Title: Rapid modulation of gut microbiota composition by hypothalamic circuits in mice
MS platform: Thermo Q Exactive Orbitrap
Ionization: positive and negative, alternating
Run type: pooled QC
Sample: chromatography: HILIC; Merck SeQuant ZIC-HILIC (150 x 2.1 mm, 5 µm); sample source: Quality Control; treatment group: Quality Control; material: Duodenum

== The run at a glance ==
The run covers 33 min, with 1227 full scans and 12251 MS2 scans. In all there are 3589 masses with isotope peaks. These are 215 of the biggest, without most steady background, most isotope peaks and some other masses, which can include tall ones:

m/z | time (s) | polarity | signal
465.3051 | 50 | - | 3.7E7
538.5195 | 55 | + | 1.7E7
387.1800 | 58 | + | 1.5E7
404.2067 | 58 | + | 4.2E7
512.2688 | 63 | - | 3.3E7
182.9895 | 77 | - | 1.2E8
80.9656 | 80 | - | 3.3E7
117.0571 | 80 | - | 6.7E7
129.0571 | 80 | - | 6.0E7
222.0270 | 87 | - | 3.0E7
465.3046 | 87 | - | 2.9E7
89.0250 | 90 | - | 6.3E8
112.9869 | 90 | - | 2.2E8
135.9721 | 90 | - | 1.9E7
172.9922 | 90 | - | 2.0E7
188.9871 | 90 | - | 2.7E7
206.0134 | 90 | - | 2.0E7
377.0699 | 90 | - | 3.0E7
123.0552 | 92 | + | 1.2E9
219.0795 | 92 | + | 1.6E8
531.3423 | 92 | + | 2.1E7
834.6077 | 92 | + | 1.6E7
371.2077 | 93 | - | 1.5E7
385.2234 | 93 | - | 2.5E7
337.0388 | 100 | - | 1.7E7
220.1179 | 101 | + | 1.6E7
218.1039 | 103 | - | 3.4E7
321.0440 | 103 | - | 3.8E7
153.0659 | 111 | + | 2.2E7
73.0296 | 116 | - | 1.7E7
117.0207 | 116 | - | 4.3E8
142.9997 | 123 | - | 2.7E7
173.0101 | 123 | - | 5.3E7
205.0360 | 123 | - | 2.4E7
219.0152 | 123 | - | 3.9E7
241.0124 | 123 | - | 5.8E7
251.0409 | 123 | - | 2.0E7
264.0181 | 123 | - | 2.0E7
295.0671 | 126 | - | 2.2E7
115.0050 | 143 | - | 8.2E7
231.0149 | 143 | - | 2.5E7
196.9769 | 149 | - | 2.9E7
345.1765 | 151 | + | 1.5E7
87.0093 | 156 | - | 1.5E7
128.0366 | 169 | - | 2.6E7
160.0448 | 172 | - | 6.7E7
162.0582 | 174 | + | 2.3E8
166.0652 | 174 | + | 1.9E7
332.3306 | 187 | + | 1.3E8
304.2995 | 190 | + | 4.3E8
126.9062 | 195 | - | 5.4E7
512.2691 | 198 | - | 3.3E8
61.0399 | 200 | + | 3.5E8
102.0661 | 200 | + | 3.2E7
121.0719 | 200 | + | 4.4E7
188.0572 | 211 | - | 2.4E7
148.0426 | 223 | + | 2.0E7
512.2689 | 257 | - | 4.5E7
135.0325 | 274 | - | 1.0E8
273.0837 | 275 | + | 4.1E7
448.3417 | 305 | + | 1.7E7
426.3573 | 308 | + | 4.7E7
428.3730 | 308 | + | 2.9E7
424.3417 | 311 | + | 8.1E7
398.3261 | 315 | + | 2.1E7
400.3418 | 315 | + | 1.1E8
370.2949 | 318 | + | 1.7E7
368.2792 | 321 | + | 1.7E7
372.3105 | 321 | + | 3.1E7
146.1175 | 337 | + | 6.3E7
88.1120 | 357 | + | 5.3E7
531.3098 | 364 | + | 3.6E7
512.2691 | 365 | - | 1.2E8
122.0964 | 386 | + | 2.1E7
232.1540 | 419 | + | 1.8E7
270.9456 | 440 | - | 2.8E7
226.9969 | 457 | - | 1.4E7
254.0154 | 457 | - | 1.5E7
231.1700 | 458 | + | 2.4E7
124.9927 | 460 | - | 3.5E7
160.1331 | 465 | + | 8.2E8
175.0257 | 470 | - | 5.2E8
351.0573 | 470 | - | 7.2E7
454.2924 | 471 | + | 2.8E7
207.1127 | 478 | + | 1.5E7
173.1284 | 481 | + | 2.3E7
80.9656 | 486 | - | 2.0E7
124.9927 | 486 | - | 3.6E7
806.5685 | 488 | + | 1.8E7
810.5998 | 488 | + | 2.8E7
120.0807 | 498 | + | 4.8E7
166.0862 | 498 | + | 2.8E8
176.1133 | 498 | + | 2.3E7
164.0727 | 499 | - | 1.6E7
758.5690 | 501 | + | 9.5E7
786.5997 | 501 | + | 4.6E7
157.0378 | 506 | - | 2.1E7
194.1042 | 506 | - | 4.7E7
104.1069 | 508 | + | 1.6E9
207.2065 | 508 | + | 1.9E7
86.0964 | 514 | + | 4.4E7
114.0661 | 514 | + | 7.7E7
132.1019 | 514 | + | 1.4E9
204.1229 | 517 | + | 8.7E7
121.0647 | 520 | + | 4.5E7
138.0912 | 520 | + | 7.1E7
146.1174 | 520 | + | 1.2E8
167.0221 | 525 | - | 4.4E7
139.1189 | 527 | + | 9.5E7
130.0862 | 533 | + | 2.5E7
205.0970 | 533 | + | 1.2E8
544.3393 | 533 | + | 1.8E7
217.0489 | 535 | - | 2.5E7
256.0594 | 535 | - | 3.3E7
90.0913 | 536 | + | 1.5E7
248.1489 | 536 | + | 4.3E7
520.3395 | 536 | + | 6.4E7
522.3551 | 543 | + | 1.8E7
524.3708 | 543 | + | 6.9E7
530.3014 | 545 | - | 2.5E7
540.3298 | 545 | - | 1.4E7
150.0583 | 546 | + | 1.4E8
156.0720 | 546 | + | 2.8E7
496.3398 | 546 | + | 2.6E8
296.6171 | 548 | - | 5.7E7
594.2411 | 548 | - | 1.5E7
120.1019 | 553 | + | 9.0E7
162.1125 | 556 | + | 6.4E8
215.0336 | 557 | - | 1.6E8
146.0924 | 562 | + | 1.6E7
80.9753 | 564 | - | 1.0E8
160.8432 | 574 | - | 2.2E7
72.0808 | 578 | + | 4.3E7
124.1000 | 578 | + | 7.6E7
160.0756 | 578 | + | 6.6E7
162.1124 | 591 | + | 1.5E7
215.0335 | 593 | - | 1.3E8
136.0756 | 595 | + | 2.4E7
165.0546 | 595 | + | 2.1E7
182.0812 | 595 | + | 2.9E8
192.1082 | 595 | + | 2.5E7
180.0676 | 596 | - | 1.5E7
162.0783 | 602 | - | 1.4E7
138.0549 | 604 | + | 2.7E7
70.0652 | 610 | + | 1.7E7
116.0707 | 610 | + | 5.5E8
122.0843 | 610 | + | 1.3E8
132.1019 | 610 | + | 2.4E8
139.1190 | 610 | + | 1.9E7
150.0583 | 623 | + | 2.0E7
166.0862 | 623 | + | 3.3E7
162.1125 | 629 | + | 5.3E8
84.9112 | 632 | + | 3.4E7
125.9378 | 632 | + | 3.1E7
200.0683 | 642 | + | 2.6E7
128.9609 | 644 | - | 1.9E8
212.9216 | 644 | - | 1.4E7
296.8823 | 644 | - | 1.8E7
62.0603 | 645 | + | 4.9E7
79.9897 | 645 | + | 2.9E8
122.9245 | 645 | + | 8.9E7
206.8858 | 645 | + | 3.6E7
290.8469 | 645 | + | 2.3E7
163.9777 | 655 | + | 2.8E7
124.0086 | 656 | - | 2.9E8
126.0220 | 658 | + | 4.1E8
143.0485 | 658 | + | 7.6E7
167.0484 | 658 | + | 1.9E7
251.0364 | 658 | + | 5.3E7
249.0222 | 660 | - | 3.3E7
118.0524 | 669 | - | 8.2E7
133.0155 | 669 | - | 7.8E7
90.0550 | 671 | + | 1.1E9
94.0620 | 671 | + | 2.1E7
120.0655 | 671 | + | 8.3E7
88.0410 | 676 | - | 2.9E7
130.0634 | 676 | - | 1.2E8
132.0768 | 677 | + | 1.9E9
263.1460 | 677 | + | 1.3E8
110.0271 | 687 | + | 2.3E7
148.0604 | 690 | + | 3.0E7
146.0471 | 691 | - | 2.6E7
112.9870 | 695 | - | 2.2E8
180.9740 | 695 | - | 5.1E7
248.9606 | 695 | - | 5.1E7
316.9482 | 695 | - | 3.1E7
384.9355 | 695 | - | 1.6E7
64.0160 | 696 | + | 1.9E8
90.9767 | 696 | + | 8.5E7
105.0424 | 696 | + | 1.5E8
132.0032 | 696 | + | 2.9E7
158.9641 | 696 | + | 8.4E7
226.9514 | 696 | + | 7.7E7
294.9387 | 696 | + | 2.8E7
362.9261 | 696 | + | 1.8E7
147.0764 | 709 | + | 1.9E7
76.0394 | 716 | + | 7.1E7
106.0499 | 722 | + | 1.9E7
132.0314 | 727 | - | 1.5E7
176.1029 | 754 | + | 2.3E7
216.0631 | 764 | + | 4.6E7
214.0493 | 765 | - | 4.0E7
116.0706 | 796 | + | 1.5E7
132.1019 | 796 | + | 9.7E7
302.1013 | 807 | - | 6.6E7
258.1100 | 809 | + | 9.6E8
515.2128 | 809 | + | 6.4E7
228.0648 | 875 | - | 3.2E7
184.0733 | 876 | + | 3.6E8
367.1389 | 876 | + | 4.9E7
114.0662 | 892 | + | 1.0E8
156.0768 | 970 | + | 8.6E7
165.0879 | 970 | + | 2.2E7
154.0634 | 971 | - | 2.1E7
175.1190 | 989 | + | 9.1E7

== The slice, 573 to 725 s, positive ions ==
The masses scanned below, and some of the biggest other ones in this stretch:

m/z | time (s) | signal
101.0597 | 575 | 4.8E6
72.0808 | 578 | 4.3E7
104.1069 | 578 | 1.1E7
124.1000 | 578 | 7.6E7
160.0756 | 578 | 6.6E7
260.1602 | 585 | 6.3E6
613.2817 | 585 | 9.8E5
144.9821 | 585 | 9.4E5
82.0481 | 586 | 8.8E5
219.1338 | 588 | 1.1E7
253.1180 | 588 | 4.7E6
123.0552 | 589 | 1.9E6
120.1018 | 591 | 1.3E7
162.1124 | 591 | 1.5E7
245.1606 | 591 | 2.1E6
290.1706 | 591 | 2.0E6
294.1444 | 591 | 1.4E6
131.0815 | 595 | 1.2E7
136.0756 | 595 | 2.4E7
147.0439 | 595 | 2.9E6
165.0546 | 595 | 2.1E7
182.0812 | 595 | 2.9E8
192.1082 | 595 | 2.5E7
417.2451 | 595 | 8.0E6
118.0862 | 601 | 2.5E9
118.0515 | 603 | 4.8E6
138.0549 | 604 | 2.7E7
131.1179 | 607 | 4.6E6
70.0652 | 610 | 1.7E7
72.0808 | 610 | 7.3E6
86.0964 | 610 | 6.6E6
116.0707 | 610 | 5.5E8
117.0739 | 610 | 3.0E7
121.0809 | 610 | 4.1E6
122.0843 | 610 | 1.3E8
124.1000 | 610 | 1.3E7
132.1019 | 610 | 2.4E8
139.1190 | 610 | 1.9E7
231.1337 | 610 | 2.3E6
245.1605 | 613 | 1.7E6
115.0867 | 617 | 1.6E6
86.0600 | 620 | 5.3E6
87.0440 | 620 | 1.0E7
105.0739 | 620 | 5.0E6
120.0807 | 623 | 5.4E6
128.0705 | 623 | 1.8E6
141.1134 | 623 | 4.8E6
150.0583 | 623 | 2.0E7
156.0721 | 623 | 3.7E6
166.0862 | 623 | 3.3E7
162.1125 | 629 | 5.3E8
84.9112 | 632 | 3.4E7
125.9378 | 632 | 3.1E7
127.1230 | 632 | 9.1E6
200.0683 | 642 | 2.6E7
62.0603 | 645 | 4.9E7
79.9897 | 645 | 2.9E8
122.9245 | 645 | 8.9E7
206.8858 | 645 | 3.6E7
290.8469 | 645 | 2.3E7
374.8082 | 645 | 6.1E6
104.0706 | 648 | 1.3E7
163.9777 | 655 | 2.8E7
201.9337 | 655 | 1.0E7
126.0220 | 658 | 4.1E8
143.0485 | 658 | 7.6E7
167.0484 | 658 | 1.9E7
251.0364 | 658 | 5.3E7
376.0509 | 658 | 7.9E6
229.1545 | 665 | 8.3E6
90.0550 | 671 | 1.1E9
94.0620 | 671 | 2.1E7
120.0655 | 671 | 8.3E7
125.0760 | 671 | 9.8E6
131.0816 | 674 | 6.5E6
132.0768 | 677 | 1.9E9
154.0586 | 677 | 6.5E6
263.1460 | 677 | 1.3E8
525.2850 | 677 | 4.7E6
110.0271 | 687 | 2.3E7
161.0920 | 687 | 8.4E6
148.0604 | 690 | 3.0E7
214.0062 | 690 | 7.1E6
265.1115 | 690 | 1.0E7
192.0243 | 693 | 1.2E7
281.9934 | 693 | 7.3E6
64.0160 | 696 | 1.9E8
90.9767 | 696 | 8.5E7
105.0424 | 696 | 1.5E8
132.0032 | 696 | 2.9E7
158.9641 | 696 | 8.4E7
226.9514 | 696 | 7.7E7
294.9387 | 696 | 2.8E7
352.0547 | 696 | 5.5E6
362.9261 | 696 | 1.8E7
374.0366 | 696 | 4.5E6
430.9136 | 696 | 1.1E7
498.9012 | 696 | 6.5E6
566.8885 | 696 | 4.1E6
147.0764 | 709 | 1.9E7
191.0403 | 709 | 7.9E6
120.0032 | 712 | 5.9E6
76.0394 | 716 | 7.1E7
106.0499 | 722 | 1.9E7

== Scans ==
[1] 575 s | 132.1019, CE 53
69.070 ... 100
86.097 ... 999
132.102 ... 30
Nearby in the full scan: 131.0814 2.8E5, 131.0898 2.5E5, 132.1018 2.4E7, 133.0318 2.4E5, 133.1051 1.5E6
C6H14NO2+; most likely C6H13NO2 as [M+H]+. No structure assigned.
Fragment ions: m/z 132.102 C6H14NO2+ precursor | m/z 86.097 C5H12N+ | m/z 69.070 C5H9+

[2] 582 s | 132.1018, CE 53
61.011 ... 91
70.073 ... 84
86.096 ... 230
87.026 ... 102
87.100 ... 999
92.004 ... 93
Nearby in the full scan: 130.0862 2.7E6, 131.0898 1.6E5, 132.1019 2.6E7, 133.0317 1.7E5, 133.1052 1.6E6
The ion is C6H14NO2+. May be an in-source fragment. Much of the strong signal is not assigned to this ion.

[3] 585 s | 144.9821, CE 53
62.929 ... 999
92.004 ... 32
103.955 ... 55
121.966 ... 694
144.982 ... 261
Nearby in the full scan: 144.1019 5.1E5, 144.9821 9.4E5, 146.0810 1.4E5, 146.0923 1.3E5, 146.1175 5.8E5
Reads as inorganic or metal-containing ion.

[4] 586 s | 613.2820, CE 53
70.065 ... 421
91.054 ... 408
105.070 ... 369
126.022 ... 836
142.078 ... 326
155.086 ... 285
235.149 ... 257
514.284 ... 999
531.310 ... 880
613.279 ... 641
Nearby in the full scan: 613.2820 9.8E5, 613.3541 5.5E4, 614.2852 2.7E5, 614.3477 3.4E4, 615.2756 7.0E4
Candidate ion formulas, none certain: C26H49N2O10S2+, score 0.54. Assuming C26H49N2O10S2+: fragment formulas: 531.310 C26H47N2O7S+, 514.284 C26H44NO7S+, 235.149 C18H19+, 155.086 C12H11+, 126.022 C2H8NO3S+, 105.070 C8H9+, 91.054 C7H7+, 70.065 C4H8N+.

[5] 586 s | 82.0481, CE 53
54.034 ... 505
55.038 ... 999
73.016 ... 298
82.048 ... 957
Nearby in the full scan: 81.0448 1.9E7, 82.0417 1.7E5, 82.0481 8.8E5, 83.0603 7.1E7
The ion is C4H5N2+. What was isolated is the M+1 isotope of that ion.

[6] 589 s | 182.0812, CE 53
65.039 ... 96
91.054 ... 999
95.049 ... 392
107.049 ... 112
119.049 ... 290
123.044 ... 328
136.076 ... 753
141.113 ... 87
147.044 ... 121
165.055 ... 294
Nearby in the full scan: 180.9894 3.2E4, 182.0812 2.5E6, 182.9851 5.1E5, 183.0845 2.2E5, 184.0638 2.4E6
[M+H]+, C9H11NO3, NC(Cc1ccc(O)cc1)C(=O)O, Tyrosine [level 2].
Fragment ions: m/z 165.055 C9H9O3+ | m/z 147.044 C9H7O2+ | m/z 136.076 C8H10NO+ tyrosine immonium | m/z 123.044 C7H7O2+ | m/z 119.049 C8H7O+ | m/z 107.049 C7H7O+ hydroxybenzyl | m/z 95.049 C6H7O+ from *c1ccc(O)cc1 | m/z 91.054 C7H7+ benzyl/tropylium | m/z 65.039 C5H5+

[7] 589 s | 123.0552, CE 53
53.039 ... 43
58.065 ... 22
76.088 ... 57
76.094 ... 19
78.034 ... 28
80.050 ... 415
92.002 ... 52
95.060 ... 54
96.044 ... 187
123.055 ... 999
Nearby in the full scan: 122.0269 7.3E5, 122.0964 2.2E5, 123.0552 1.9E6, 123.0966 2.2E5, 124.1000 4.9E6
[M+H]+ of C6H6N2O, probably Nicotinamide, NC(=O)c1cccnc1.
Fragment ions: m/z 123.055 C6H7N2O+ precursor | m/z 96.044 C5H6NO+ | m/z 95.060 C5H7N2+ | m/z 80.050 C5H6N+ | m/z 78.034 C5H4N+ | m/z 53.039 C4H5+
Ranked candidates for C6H6N2O [M+H]+: 88% Nicotinamide, NC(=O)c1cccnc1 | 4% Isonicotinamide, NC(=O)c1ccncc1 | 8% other

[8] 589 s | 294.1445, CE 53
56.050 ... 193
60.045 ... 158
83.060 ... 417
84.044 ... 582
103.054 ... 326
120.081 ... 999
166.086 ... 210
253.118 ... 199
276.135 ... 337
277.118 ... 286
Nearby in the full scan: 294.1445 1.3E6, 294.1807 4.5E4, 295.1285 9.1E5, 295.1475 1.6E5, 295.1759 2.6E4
[M+H]+ of C14H19N3O4; a weak lead is Gln-Phe, NC(=O)CCC(N)C(=O)NC(Cc1ccccc1)C(=O)O or something close to it.
Fragment ions: m/z 277.118 C14H17N2O4+ | m/z 276.135 C14H18N3O3+ | m/z 253.118 C12H17N2O4+ | m/z 166.086 C9H12NO2+ | m/z 120.081 C8H10N+ | m/z 103.054 C8H7+ | m/z 84.044 C4H6NO+ | m/z 83.060 C4H7N2+ | m/z 60.045 C2H6NO+ | m/z 56.050 C3H6N+

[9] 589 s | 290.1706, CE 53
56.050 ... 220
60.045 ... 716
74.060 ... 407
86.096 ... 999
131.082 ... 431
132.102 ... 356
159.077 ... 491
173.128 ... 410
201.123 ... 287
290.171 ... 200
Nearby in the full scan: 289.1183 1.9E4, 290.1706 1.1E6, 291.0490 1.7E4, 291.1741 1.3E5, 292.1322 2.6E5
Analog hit: Ser-Ile | CCC(C)C(NC(=O)C(N)CO)C(=O)O | [M+H]+ | delta +71.0371 | +C3H5NO. That gives C12H23N3O5 ([M+H]+). Treat the relationship as a lead only.
Fragment ions: m/z 290.171 C12H24N3O5+ precursor | m/z 201.123 C9H17N2O3+ | m/z 173.128 C8H17N2O2+ | m/z 159.077 C6H11N2O3+ | m/z 132.102 C6H14NO2+ | m/z 131.082 C5H11N2O2+ | m/z 86.096 C5H12N+ | m/z 74.060 C3H8NO+ | m/z 60.045 C2H6NO+ | m/z 56.050 C3H6N+

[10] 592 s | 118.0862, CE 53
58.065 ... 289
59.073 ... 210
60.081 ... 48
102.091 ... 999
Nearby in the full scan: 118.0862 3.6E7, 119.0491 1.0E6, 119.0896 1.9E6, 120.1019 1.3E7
The ion is C5H12NO2+.

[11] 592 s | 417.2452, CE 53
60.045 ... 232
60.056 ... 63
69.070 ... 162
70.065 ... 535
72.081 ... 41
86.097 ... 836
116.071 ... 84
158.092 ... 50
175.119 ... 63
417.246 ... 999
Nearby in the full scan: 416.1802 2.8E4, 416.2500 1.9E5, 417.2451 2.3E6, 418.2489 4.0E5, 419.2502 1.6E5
C17H33N6O6+; most likely C17H32N6O6 as [M+H]+. No structure assigned. Class: Polypeptides.
Fragment ions: m/z 417.246 C17H33N6O6+ precursor | m/z 175.119 C6H15N4O2+ | m/z 158.092 C6H12N3O2+ | m/z 116.071 C5H10NO2+ | m/z 86.097 C5H12N+ | m/z 72.081 C4H10N+ | m/z 70.065 C4H8N+ | m/z 69.070 C5H9+ | m/z 60.045 C2H6NO+

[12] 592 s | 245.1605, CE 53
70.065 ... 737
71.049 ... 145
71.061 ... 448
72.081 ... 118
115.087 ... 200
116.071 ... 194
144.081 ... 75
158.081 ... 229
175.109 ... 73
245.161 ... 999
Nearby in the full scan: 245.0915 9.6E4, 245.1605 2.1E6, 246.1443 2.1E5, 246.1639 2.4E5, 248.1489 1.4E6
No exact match. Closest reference: Symmetric dimethylarginine, CN=C(NC)NCCCC(N)C(=O)O ([M+H]+ 203.1503), shifted by +42.0106 (+C2H2O). That gives C10H20N4O3 ([M+H]+). The scaffold is a hypothesis.
Fragment ions: m/z 245.161 C10H21N4O3+ precursor | m/z 175.109 C7H15N2O3+ | m/z 158.081 C7H12NO3+ | m/z 116.071 C5H10NO2+ | m/z 115.087 C5H11N2O+ | m/z 72.081 C4H10N+ | m/z 71.061 C3H7N2+ | m/z 71.049 C4H7O+ | m/z 70.065 C4H8N+

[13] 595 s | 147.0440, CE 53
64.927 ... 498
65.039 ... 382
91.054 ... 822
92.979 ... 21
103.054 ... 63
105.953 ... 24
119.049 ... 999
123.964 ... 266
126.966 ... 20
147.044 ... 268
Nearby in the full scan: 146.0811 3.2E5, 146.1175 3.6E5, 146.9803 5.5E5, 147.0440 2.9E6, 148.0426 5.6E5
Elutes with scan 6, which has this ion among its fragments, so it may be a piece formed before the scan. Without that clue: The ion is C9H7O2+.
Fragment ions: m/z 147.044 C9H7O2+ precursor | m/z 119.049 C8H7O+ | m/z 103.054 C8H7+ | m/z 91.054 C7H7+ | m/z 65.039 C5H5+

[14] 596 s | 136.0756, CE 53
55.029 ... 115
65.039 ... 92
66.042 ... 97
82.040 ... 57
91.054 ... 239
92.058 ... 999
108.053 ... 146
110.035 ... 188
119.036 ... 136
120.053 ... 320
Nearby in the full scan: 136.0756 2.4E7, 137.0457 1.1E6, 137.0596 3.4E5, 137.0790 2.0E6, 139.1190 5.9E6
Appears at about the same time as scan 6, whose fragments include this mass, so it may be a piece broken off in the ion source. From this scan alone: Tentative composition C8H10NO+. Much of the strong signal is not assigned to this ion.

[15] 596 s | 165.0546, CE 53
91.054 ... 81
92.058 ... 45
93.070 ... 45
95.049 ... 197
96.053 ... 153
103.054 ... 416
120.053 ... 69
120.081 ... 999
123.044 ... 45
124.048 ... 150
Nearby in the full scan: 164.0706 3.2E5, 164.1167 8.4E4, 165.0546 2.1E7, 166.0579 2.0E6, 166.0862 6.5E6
Appears at about the same time as scan 6, and the two masses fit one molecule, C9H11NO3, as [M+H]+ there and [M+H-NH3]+ here. From this scan alone: Fragments with one fitting formula: 103.054 C8H7+, 95.049 C6H7O+, 91.054 C7H7+.

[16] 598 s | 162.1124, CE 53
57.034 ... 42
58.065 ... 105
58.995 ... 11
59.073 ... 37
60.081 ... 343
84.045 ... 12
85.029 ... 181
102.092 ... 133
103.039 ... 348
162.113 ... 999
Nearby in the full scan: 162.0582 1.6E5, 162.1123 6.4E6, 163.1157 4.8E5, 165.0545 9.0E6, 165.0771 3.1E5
The ion is C7H16NO3+.
Fragment ions: m/z 162.113 C7H16NO3+ precursor | m/z 103.039 C4H7O3+ | m/z 102.092 C5H12NO+ | m/z 85.029 C4H5O2+ | m/z 60.081 C3H10N+ | m/z 58.065 C3H8N+ | m/z 57.034 C3H5O+

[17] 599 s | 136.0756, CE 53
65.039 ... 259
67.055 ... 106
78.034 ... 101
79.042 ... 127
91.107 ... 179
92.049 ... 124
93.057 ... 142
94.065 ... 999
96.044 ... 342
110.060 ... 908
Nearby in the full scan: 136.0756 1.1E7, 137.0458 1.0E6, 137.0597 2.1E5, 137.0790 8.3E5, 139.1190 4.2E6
Comes out with scan 6, which has this ion among its fragments, so it may be a piece broken off in the ion source. Without that clue: The ion is C8H10NO+.
Fragment ions: m/z 110.060 C6H8NO+ | m/z 96.044 C5H6NO+ | m/z 94.065 C6H8N+ | m/z 93.057 C6H7N+• | m/z 92.049 C6H6N+ | m/z 79.042 C5H5N+• | m/z 78.034 C5H4N+ | m/z 67.055 C5H7+ | m/z 65.039 C5H5+

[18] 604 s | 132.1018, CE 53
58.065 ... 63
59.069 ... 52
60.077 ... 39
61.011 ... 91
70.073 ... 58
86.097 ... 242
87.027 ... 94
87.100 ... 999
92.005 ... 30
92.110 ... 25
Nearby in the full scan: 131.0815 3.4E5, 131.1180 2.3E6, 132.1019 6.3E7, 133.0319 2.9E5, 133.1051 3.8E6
C6H14NO2+; most likely C6H13NO2 as [M+H]+. No structure assigned. Much of the strong signal is not assigned to this ion.

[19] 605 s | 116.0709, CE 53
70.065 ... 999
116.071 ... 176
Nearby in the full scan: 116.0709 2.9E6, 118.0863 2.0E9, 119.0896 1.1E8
C5H10NO2+; most likely C5H9NO2 as [M+H]+. No structure assigned.
Fragment ions: m/z 116.071 C5H10NO2+ precursor | m/z 70.065 C4H8N+
Ranked candidates for C5H9NO2 [M+H]+: 34% Proline, O=C(O)C1CCCN1 | 66% other

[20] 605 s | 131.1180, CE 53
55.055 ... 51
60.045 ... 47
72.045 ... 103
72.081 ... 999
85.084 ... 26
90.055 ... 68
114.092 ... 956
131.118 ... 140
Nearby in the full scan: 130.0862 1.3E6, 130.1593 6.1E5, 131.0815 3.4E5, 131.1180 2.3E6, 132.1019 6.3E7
Neutral formula C6H14N2O ([M+H]+); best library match N-acetylputrescine, SMILES CC(=O)NCCCCN.
Fragment ions: m/z 131.118 C6H15N2O+ precursor | m/z 114.092 C6H12NO+ | m/z 72.081 C4H10N+ from *CCCCN | m/z 72.045 C3H6NO+ | m/z 60.045 C2H6NO+ | m/z 55.055 C4H7+

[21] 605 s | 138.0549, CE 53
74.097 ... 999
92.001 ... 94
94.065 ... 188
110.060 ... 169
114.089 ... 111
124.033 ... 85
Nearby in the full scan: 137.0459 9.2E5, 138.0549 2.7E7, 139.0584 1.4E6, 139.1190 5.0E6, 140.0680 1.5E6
Tentative composition C7H8NO2+. Much of the strong signal is not assigned to this ion.

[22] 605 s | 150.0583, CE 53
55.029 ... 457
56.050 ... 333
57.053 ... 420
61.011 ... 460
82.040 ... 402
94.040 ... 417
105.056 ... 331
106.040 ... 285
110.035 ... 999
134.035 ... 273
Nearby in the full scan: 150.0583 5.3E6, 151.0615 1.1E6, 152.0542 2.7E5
Fragments with one fitting formula: 56.050 C3H6N+.

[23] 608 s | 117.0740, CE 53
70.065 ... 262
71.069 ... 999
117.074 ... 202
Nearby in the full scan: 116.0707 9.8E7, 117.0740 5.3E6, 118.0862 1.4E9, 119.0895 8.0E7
The ion is C5H10NO2+. What was isolated is the M+1 isotope of that ion.

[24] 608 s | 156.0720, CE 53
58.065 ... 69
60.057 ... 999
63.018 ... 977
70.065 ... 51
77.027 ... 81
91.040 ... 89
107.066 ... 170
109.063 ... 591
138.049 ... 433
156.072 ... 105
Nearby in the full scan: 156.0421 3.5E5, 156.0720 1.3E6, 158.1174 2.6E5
No confident match or formula.

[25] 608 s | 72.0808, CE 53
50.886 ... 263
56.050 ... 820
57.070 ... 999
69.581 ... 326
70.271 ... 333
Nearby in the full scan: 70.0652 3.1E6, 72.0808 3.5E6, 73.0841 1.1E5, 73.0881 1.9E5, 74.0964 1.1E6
The ion is C4H10N+.

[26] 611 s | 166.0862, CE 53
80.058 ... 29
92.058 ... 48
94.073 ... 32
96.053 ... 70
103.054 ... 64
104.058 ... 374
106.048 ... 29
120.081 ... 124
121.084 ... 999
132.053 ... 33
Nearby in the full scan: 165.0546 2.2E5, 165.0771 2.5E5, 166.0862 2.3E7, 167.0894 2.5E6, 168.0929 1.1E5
The ion is C9H12NO2+. Much of the strong signal is not assigned to this ion.

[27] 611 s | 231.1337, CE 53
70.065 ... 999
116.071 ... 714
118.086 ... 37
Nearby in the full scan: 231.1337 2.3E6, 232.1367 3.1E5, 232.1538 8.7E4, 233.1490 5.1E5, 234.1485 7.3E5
Comes out with scan 19, and the two masses fit one molecule, C5H9NO2, as [M+H]+ there and [2M+H]+ here. The ion is then C10H19N2O4+.
Fragment ions: m/z 116.071 C5H10NO2+ | m/z 70.065 C4H8N+

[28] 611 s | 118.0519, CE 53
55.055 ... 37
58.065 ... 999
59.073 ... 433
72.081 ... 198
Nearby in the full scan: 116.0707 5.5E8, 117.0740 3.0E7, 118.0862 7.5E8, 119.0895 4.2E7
Fragments with one fitting formula: 58.065 C3H8N+. The spectrum may be mixed.

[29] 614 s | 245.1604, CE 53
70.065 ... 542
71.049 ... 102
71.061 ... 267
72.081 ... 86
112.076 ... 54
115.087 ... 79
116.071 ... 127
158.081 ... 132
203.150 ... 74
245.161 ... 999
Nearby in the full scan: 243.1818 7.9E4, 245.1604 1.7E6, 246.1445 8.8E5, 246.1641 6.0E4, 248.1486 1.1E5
C10H21N4O3+; most likely C10H20N4O3 as [M+H]+. No structure assigned.
Fragment ions: m/z 245.161 C10H21N4O3+ precursor | m/z 203.150 C8H19N4O2+ | m/z 158.081 C7H12NO3+ | m/z 116.071 C5H10NO2+ | m/z 115.087 C5H11N2O+ | m/z 112.076 C6H10NO+ | m/z 72.081 C4H10N+ | m/z 71.061 C3H7N2+ | m/z 71.049 C4H7O+ | m/z 70.065 C4H8N+
Ranked candidates for C10H20N4O3 [M+H]+: 22% CN=C(NC)NCCCC(NC(C)=O)C(=O)O (in silico) | 78% other

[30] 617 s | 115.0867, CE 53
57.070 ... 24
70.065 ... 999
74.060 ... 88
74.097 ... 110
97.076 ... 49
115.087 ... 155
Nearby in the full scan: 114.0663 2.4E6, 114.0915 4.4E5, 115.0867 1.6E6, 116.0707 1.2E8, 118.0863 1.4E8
Appears at about the same time as scan 29, which has this ion among its fragments, so it may be a piece formed before the scan. From this scan alone: C5H11N2O+; most likely C5H10N2O as [M+H]+. No structure assigned.
Fragment ions: m/z 115.087 C5H11N2O+ precursor | m/z 97.076 C5H9N2+ | m/z 74.060 C3H8NO+ | m/z 70.065 C4H8N+
Ranked candidates: 11% prolinamide, NC(=O)C1CCCN1 as [M+H]+ | 11% Ornithine, NCCCC(N)C(=O)O as [M+H-H2O]+ | 9% 3-aminopiperidin-2-one, NC1CCCNC1=O as [M+H]+ | 69% other

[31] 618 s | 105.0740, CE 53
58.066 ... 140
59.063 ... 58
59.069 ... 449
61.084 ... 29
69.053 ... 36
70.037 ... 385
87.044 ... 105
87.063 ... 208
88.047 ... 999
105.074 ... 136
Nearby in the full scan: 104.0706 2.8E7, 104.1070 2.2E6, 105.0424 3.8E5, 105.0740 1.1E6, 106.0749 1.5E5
Tentative composition C4H10NO2+. What was isolated is the M+1 isotope of that ion.

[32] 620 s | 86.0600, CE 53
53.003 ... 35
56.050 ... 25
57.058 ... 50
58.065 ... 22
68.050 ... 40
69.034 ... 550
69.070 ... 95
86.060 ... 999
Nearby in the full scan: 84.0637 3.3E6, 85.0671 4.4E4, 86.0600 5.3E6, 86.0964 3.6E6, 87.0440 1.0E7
The ion is C4H8NO+. May be an in-source fragment.
Fragment ions: m/z 86.060 C4H8NO+ precursor | m/z 69.034 C4H5O+ | m/z 68.050 C4H6N+ | m/z 58.065 C3H8N+ | m/z 56.050 C3H6N+

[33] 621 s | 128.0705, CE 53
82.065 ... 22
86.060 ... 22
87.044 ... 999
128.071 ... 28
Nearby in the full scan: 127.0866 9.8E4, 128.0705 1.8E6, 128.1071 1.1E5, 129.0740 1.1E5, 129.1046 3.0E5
The ion is C6H10NO2+.
Fragment ions: m/z 128.071 C6H10NO2+ precursor | m/z 87.044 C4H7O2+

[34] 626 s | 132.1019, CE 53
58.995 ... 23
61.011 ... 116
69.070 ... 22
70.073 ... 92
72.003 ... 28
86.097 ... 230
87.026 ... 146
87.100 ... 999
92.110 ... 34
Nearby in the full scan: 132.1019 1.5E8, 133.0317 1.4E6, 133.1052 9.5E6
C6H14NO2+; most likely C6H13NO2 as [M+H]+. No structure assigned. Much of the strong signal is not assigned to this ion.

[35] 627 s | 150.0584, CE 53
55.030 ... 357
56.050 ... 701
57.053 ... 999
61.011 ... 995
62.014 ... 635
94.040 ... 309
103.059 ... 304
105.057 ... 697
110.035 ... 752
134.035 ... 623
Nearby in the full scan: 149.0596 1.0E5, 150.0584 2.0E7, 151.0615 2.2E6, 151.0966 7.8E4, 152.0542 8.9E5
Tentative composition C5H12NO2S+. Much of the strong signal is not assigned to this ion.

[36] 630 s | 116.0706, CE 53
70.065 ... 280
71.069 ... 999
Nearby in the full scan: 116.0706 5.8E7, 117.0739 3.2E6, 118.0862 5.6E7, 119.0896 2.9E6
C5H10NO2+; most likely C5H9NO2 as [M+H]+. No structure assigned. Much of the strong signal is not assigned to this ion.

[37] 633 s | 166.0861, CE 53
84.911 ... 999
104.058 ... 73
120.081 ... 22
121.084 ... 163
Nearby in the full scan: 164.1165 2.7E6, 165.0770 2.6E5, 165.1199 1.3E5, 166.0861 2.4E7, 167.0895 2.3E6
The ion is C9H12NO2+. Much of the strong signal is not assigned to this ion.

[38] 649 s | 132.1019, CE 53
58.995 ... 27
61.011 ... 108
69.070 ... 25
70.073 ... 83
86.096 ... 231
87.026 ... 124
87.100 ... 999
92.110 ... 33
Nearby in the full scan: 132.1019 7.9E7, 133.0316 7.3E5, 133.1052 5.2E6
C6H14NO2+; most likely C6H13NO2 as [M+H]+. No structure assigned. Much of the strong signal is not assigned to this ion.

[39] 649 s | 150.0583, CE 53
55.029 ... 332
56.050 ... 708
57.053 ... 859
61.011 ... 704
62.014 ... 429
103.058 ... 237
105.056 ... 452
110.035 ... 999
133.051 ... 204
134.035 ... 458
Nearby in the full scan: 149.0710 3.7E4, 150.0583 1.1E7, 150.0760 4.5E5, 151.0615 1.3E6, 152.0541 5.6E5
Tentative composition C5H12NO2S+. Much of the strong signal is not assigned to this ion.

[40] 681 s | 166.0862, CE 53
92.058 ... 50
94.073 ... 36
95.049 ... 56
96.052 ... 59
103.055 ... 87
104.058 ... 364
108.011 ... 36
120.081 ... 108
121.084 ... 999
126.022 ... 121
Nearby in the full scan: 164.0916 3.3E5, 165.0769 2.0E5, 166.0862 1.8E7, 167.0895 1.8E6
The ion is C9H12NO2+. Much of the strong signal is not assigned to this ion.

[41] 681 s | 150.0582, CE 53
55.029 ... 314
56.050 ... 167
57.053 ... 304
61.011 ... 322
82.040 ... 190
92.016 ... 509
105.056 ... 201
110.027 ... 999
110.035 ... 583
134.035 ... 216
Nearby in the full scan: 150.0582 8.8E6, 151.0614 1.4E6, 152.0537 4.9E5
Tentative composition C5H12NO2S+. A better scan would help confirm this. Much of the strong signal is not assigned to this ion.

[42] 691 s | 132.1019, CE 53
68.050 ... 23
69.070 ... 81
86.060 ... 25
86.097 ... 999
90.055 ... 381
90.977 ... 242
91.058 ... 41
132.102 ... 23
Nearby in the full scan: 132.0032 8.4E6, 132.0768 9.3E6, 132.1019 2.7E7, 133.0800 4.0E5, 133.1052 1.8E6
[M+H]+ of C6H13NO2; a weak lead is Leucine, CC(C)CC(N)C(=O)O or something close to it.
Fragment ions: m/z 132.102 C6H14NO2+ precursor | m/z 90.055 C3H8NO2+ | m/z 86.097 C5H12N+ | m/z 69.070 C5H9+

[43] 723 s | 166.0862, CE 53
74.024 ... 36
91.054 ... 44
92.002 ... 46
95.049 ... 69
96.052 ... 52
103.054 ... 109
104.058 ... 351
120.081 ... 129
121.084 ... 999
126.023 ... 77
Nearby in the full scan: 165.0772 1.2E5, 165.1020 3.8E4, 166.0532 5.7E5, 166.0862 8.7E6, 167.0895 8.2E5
The ion is C9H12NO2+. Much of the strong signal is not assigned to this ion.

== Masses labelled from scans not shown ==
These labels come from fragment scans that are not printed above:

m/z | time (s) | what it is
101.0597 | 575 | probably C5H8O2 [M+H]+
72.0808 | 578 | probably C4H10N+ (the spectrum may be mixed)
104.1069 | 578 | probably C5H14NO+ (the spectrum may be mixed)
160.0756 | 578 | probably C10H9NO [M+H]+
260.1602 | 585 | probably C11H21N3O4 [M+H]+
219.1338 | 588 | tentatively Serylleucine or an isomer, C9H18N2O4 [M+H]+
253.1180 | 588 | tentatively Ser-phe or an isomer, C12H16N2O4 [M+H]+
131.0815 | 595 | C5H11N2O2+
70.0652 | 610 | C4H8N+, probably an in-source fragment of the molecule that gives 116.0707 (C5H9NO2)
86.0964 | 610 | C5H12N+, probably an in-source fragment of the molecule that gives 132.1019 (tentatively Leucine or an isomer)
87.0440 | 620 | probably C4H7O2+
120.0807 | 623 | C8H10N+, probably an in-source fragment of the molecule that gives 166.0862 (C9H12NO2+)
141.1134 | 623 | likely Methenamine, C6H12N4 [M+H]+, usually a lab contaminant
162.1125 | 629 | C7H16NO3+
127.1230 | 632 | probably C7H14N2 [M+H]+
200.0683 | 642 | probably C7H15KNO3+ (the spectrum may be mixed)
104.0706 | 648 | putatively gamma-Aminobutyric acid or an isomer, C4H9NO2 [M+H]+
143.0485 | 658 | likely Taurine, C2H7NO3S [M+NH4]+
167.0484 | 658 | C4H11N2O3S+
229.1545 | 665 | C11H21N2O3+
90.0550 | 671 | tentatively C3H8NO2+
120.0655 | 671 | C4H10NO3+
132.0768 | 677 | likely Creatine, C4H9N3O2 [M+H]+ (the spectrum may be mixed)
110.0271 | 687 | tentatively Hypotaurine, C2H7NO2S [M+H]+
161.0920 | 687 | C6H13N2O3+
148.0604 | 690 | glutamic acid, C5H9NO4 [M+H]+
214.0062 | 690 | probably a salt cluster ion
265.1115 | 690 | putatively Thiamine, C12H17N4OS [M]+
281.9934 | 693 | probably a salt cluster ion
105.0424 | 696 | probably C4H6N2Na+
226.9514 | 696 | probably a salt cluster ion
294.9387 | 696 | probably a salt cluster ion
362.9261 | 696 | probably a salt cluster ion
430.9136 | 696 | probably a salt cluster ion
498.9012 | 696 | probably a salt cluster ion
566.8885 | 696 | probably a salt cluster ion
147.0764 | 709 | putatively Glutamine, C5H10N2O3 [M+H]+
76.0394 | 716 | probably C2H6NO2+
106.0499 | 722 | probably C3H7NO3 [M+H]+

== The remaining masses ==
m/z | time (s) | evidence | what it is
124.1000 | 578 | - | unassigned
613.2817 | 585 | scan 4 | unassigned
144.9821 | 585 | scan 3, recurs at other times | probably an inorganic or metal-containing ion (perhaps background, or a peak's tail)
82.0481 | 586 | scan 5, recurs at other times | perhaps an isotope peak of C4H5N2+ (perhaps background, or a peak's tail)
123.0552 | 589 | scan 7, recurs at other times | likely Nicotinamide, C6H6N2O [M+H]+ (perhaps background, or a peak's tail)
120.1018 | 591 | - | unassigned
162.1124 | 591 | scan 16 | C7H16NO3+
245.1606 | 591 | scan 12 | probably C10H20N4O3 [M+H]+
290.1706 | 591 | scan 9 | probably C12H23N3O5 [M+H]+
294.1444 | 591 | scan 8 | tentatively Gln-Phe or an isomer, C14H19N3O4 [M+H]+
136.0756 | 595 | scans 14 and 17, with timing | C8H10NO+, probably an in-source fragment of the molecule that gives 182.0812 (putatively Tyrosine)
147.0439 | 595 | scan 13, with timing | C9H7O2+, probably an in-source fragment of the molecule that gives 182.0812 (putatively Tyrosine)
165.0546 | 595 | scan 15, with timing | probably [M+H-NH3]+ of the molecule that gives 182.0812 (putatively Tyrosine)
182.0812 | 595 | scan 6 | putatively Tyrosine, C9H11NO3 [M+H]+
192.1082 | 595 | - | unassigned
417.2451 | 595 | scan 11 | probably C17H32N6O6 [M+H]+
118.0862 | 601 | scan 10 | probably C5H12NO2+
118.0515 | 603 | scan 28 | unassigned
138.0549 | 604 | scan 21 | tentatively C7H8NO2+ (the spectrum may be mixed)
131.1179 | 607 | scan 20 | putatively N-acetylputrescine, C6H14N2O [M+H]+
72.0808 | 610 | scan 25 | probably C4H10N+
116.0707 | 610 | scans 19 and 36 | probably C5H9NO2 [M+H]+
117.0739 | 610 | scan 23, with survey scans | probably an isotope peak of 116.0707
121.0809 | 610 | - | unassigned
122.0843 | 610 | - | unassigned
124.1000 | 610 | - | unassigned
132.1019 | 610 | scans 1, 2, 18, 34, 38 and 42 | tentatively Leucine or an isomer, C6H13NO2 [M+H]+
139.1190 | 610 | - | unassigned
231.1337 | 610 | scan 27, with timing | probably [2M+H]+ of the molecule that gives 116.0707 (C5H9NO2)
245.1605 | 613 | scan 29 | probably C10H20N4O3 [M+H]+
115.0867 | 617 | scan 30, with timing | C5H11N2O+, probably an in-source fragment of the molecule that gives 245.1605 (C10H20N4O3)
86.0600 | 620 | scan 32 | C4H8NO+
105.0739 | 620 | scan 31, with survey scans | probably an isotope peak of 104.0706
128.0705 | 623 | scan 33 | C6H10NO2+
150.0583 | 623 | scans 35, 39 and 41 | tentatively C5H12NO2S+ (the spectrum may be mixed)
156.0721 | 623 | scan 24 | unassigned
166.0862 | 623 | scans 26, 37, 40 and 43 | probably C9H12NO2+ (the spectrum may be mixed)
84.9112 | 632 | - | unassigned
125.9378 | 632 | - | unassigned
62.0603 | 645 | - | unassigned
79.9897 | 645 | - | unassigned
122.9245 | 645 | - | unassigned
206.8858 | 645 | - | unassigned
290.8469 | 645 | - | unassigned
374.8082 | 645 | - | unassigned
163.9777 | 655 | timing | probably [M+K]+ of the molecule that gives 143.0485 (likely Taurine)
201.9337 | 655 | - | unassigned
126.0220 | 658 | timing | probably [M+H]+ of the molecule that gives 143.0485 (likely Taurine)
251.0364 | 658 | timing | probably [2M+H]+ of the molecule that gives 143.0485 (likely Taurine)
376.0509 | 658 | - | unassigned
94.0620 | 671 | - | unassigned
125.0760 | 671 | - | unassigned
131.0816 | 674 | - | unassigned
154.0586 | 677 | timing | probably [M+Na]+ of the molecule that gives 132.0768 (likely Creatine)
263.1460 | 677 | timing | probably [2M+H]+ of the molecule that gives 132.0768 (likely Creatine)
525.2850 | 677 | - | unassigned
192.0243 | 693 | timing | probably [M+2Na-H]+ of the molecule that gives 148.0604 (glutamic acid)
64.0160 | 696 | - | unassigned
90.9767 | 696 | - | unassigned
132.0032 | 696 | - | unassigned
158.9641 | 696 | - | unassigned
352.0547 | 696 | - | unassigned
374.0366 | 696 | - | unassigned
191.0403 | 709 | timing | probably [M+2Na-H]+ of the molecule that gives 147.0764 (putatively Glutamine)
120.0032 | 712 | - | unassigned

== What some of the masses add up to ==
- At 595 s, 4 masses probably come from one molecule, putatively Tyrosine (C9H11NO3): 182.0812 [M+H]+, 165.0546 [M+H-NH3]+, 136.0756 fragment and 147.0439 fragment.
- At 610 s, 2 masses probably come from one molecule, tentatively Leucine or an isomer (C6H13NO2): 132.1019 [M+H]+ and 86.0964 fragment.
- At 610 s, 3 masses probably come from one molecule, C5H9NO2: 116.0707 [M+H]+, 231.1337 [2M+H]+ and 70.0652 fragment.
- At 613 s, 2 masses probably come from one molecule, C10H20N4O3: 245.1605 [M+H]+ and 115.0867 fragment.
- At 658 s, 4 masses probably come from one molecule, likely Taurine (C2H7NO3S): 143.0485 [M+NH4]+, 126.0220 [M+H]+, 163.9777 [M+K]+ and 251.0364 [2M+H]+.
- At 677 s, 3 masses probably come from one molecule, likely Creatine (C4H9N3O2): 132.0768 [M+H]+, 154.0586 [M+Na]+ and 263.1460 [2M+H]+.
- At 690 s, 2 masses probably come from one molecule, glutamic acid (C5H9NO4): 148.0604 [M+H]+ and 192.0243 [M+2Na-H]+.
- At 709 s, 2 masses probably come from one molecule, putatively Glutamine (C5H10N2O3): 147.0764 [M+H]+ and 191.0403 [M+2Na-H]+.